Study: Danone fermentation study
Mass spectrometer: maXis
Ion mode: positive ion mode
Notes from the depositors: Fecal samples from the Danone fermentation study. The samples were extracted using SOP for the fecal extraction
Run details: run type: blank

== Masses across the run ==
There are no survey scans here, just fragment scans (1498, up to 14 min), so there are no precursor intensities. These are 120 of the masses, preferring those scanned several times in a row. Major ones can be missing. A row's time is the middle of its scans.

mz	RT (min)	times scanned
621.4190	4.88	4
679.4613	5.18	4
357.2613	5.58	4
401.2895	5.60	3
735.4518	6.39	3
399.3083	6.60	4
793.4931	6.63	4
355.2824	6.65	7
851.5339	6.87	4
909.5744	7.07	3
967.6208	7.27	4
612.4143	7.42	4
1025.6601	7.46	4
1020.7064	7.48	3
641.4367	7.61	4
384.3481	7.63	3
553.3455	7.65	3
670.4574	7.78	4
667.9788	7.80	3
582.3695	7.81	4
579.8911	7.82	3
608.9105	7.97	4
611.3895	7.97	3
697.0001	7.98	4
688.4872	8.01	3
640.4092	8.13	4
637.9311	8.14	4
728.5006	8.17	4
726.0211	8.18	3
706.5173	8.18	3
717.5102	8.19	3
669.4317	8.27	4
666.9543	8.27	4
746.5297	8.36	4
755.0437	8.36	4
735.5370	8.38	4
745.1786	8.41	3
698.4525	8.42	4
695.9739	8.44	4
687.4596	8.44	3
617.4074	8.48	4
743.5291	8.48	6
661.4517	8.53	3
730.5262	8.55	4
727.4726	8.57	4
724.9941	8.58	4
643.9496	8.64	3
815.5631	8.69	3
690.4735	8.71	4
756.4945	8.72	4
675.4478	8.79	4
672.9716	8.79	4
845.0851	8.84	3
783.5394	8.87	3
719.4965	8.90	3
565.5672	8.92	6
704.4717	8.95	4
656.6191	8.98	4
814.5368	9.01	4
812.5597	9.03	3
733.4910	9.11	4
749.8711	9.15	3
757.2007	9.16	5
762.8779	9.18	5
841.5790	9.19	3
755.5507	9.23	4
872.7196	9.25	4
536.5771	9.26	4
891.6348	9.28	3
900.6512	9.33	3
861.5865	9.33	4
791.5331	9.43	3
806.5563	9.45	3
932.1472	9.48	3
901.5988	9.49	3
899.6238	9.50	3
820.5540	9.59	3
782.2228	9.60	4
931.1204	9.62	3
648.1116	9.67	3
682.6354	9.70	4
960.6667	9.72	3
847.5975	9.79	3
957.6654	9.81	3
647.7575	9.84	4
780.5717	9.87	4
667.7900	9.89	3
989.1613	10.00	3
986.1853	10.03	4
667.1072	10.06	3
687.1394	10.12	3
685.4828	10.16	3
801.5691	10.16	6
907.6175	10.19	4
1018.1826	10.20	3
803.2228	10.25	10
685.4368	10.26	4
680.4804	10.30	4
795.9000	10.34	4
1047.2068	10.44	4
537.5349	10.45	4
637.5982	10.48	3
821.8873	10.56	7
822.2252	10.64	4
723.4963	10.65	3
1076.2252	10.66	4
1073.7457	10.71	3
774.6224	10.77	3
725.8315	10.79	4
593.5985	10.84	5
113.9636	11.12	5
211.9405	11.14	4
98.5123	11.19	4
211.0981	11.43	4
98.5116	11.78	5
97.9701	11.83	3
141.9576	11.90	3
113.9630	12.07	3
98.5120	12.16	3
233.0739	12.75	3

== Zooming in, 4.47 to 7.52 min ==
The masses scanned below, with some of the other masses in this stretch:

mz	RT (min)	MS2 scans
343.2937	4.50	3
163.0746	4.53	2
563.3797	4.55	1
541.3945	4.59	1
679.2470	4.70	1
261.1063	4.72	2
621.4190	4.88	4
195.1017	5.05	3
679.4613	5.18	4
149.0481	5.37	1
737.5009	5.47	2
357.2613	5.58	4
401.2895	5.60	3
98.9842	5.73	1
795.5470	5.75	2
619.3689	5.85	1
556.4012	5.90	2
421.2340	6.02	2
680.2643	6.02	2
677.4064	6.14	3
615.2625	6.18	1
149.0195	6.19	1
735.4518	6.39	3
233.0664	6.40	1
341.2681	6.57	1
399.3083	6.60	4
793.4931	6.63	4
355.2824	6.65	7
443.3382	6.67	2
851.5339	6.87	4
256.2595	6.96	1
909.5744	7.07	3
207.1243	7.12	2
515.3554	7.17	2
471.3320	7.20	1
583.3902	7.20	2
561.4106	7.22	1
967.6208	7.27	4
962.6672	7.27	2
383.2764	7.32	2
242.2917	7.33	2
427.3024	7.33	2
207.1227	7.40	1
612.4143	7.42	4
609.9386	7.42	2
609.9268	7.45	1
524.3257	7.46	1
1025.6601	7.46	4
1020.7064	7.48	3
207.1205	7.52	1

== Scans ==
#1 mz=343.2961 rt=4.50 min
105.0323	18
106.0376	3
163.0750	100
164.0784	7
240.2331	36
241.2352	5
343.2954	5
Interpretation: Ion formula probably C19H39N2O3+. This scan alone may not settle the call. (p = 0.87)

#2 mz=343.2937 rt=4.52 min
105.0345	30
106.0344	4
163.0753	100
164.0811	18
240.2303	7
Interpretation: Ion formula C19H39N2O3+; adduct and structure open. This scan alone may not settle the call. (p = 0.96)

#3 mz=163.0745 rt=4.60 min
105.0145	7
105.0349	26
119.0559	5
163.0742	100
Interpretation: Ion formula probably C10H11O2+. This scan alone may not settle the call.

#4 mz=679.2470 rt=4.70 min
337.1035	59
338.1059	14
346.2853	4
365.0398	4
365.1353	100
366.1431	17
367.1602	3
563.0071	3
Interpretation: Ion formula probably C35H35N8O5S+. This scan alone may not settle the call. (p = 0.66).
Candidates for C35H34N8O5S [M+H]+, with the chance of each: [C-]#[N+]C(=Cc1cc2c(s1)-c1ccc(N(C)CCOC(=O)NCc3ccc(COc4nc(N)nc5nc[nH]c45)cc3)cc1C2(C)C)C(=O)OC, p=0.16 | COC(=O)C(C#N)=Cc1cc2c(s1)-c1ccc(N(C)CCOC(=O)NCc3ccc(COc4nc(N)nc5nc[nH]c45)cc3)cc1C2(C)C, p=0.08 | none of these, p=0.76

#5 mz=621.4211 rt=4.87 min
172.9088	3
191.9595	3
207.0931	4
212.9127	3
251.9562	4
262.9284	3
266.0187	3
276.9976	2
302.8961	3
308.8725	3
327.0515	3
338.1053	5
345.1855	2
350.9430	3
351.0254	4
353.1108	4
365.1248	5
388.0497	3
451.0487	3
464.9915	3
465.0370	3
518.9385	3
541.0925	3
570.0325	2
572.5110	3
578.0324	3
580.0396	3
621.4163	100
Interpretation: Ion formula probably C30H62NaO11+. Another ion of the same compound would help confirm this.

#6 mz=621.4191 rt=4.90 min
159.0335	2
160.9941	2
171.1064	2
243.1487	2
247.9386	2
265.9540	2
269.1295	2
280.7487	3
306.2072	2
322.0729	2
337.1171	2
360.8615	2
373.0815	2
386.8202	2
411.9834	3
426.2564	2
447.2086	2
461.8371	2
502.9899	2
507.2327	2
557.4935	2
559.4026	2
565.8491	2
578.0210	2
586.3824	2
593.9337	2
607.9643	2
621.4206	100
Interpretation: Ion formula C30H62NaO11+; adduct and structure open. Another ion of the same compound would help confirm this.

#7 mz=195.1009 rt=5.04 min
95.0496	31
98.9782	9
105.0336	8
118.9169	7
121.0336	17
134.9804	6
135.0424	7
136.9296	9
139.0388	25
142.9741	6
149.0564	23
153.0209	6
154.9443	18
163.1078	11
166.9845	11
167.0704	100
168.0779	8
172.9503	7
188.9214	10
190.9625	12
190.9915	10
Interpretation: Neutral losses: C2H4 to 167.0704, C4H8 to 139.0388. Ion C11H15O3+, likely [M+H]+ of C11H14O3; structure open. (p = 0.79).
Candidates for C11H14O3 [M+H]+, with the chance of each: Ethyl 4-ethoxybenzoate, CCOC(=O)c1ccc(OCC)cc1, p=0.13 | none of these, p=0.87

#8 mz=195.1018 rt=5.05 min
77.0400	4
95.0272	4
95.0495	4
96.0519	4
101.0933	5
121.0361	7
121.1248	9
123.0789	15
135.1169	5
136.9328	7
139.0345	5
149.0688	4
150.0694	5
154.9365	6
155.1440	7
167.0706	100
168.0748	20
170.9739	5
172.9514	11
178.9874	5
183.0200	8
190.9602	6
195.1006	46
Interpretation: Neutral losses: C2H4 to 167.0706. Ion C11H15O3+, likely [M+H]+ of C11H14O3; structure open. (p = 0.85).
Candidates for C11H14O3 [M+H]+, with the chance of each: Butyl paraben, CCCCOC(=O)c1ccc(O)cc1, p=0.23 | Ethyl 4-ethoxybenzoate, CCOC(=O)c1ccc(OCC)cc1, p=0.07 | 6-methoxy-8-methyl-3,4-dihydro-2H-chromen-7-ol, COc1cc2c(c(C)c1O)OCCC2, p=0.03 | none of these, p=0.67

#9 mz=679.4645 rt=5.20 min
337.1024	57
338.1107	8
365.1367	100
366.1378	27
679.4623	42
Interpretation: Ion formula probably C33H68NaO12+. Another ion of the same compound would help confirm this.

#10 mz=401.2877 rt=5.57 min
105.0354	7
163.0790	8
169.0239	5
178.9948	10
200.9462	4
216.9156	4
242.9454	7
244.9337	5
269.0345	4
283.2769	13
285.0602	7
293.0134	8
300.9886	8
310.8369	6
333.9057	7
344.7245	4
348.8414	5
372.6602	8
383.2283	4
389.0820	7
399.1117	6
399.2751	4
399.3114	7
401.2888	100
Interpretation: Ion formula probably C20H42NaO6+. Another ion of the same compound would help confirm this.

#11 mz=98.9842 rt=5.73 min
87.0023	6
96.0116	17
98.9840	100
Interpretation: Ion formula probably H4O4P+. May be an in-source fragment.

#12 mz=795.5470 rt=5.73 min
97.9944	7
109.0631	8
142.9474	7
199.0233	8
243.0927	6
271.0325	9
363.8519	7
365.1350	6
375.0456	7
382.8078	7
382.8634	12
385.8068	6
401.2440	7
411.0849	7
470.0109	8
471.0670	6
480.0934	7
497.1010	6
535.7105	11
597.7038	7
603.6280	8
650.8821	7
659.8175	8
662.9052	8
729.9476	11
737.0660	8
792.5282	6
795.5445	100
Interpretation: Ion formula probably C39H80NaO14+. Another ion of the same compound would help confirm this.

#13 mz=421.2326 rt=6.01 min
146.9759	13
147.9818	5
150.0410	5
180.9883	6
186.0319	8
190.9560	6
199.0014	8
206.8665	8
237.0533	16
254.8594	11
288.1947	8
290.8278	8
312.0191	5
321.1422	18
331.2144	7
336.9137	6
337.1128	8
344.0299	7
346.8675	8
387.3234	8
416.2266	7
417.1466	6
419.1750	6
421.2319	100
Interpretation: Tentatively Tri(butoxyethyl)phosphate, CCCCOCCOP(=O)(OCCOCCCC)OCCOCCCC or a related isomer (C18H39O7P, [M+Na]+).

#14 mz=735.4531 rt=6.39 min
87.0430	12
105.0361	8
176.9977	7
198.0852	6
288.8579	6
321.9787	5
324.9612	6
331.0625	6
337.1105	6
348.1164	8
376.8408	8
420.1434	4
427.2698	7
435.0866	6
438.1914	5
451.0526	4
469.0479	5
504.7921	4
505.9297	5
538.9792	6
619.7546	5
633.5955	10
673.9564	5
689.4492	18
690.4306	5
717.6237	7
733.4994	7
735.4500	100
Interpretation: Neutral losses: CH3NO to 690.4306, CH2O2 to 689.4492. By mass alone: 87.0430 C4H7O2+. No formula scored well. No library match.

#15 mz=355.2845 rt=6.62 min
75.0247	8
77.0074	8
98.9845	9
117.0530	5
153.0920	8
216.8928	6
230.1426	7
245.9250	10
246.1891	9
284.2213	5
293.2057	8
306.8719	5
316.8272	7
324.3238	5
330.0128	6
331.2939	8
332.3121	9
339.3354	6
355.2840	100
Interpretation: Ion formula probably C21H39O4+. This scan alone may not settle the call.

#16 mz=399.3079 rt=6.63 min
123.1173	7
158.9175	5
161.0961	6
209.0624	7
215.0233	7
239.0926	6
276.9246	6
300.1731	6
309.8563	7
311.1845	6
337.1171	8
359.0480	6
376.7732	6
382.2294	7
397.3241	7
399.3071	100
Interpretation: Ion formula C21H44NaO5+; adduct and structure open. Another ion of the same compound would help confirm this.

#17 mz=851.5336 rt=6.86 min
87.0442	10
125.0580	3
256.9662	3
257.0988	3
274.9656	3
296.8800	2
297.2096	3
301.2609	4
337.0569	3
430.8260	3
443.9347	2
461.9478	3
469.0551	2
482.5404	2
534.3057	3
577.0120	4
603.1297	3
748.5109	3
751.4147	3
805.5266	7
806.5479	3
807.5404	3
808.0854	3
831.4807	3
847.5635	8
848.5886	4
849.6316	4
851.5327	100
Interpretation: Neutral losses: CO2 to 807.5404, CH2O2 to 805.5266. By mass alone: 87.0442 C4H7O2+. No formula scored well. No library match.

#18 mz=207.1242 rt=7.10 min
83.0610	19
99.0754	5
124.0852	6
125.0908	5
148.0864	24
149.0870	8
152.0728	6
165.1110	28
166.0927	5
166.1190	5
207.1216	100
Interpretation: By mass alone: 148.0864 C8H10N3+, 83.0610 C4H7N2+. No formula scored well. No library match.

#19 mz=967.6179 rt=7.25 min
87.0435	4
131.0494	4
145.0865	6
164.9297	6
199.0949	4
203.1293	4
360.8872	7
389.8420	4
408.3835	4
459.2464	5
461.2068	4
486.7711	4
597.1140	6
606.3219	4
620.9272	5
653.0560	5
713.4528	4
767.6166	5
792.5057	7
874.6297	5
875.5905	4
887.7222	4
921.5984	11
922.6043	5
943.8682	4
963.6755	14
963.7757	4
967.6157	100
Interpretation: By mass alone: 145.0865 C7H13O3+, 87.0435 C4H7O2+. No formula scored well. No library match.

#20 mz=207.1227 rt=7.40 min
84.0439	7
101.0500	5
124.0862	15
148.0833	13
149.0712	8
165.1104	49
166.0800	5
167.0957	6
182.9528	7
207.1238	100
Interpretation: Ion formula probably C10H15N4O+. This scan alone may not settle the call.

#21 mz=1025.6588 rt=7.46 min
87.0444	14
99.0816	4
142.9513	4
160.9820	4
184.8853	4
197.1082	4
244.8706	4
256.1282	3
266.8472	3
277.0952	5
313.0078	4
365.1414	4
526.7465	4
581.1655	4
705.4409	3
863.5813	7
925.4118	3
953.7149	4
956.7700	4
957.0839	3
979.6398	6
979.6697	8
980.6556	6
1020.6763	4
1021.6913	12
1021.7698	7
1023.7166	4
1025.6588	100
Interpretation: By mass alone: 87.0444 C4H7O2+. No formula scored well. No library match.

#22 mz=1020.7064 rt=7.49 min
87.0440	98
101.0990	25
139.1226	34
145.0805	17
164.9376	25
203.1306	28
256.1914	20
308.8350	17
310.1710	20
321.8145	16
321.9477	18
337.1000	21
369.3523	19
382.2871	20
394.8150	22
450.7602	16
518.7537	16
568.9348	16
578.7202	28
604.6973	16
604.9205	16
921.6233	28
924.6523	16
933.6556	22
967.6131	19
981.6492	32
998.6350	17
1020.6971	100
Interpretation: By mass alone: 139.1226 C8H15N2+, 87.0440 C4H7O2+. No formula scored well. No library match.

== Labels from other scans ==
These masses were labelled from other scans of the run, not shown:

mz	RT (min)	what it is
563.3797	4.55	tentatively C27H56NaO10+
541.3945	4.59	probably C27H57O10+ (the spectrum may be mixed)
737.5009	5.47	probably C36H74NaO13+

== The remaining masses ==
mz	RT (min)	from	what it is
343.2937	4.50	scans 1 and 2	tentatively C19H39N2O3+
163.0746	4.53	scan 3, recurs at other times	tentatively C10H11O2+ (perhaps background, or a peak's tail)
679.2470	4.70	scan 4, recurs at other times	tentatively C35H35N8O5S+ (perhaps background, or a peak's tail)
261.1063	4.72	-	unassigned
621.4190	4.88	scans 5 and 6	tentatively C30H62NaO11+
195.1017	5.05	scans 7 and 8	probably C11H14O3 [M+H]+
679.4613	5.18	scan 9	tentatively C33H68NaO12+
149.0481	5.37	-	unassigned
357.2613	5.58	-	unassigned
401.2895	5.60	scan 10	tentatively C20H42NaO6+
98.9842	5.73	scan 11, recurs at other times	tentatively H4O4P+ (perhaps background, or a peak's tail)
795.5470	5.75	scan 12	tentatively C39H80NaO14+
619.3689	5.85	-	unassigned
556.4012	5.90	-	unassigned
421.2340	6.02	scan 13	tentatively Tri(butoxyethyl)phosphate or an isomer, C18H39O7P [M+Na]+, usually a lab contaminant
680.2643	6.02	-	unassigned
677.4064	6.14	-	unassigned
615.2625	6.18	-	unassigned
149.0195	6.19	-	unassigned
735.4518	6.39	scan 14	unassigned
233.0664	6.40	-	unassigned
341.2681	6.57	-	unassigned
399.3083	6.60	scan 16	probably C21H44NaO5+
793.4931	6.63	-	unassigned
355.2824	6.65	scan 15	tentatively C21H39O4+
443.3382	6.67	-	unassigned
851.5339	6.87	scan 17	unassigned
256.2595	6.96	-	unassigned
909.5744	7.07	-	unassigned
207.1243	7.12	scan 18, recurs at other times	unassigned (perhaps background, or a peak's tail)
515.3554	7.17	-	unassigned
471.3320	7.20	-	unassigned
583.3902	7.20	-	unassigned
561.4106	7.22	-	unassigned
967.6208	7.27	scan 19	unassigned
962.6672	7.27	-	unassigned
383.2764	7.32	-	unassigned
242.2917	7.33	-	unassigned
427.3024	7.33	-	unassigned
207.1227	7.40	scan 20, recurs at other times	tentatively C10H15N4O+ (perhaps background, or a peak's tail)
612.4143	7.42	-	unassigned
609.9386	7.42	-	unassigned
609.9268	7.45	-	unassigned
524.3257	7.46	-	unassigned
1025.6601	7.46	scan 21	unassigned
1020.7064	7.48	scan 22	unassigned
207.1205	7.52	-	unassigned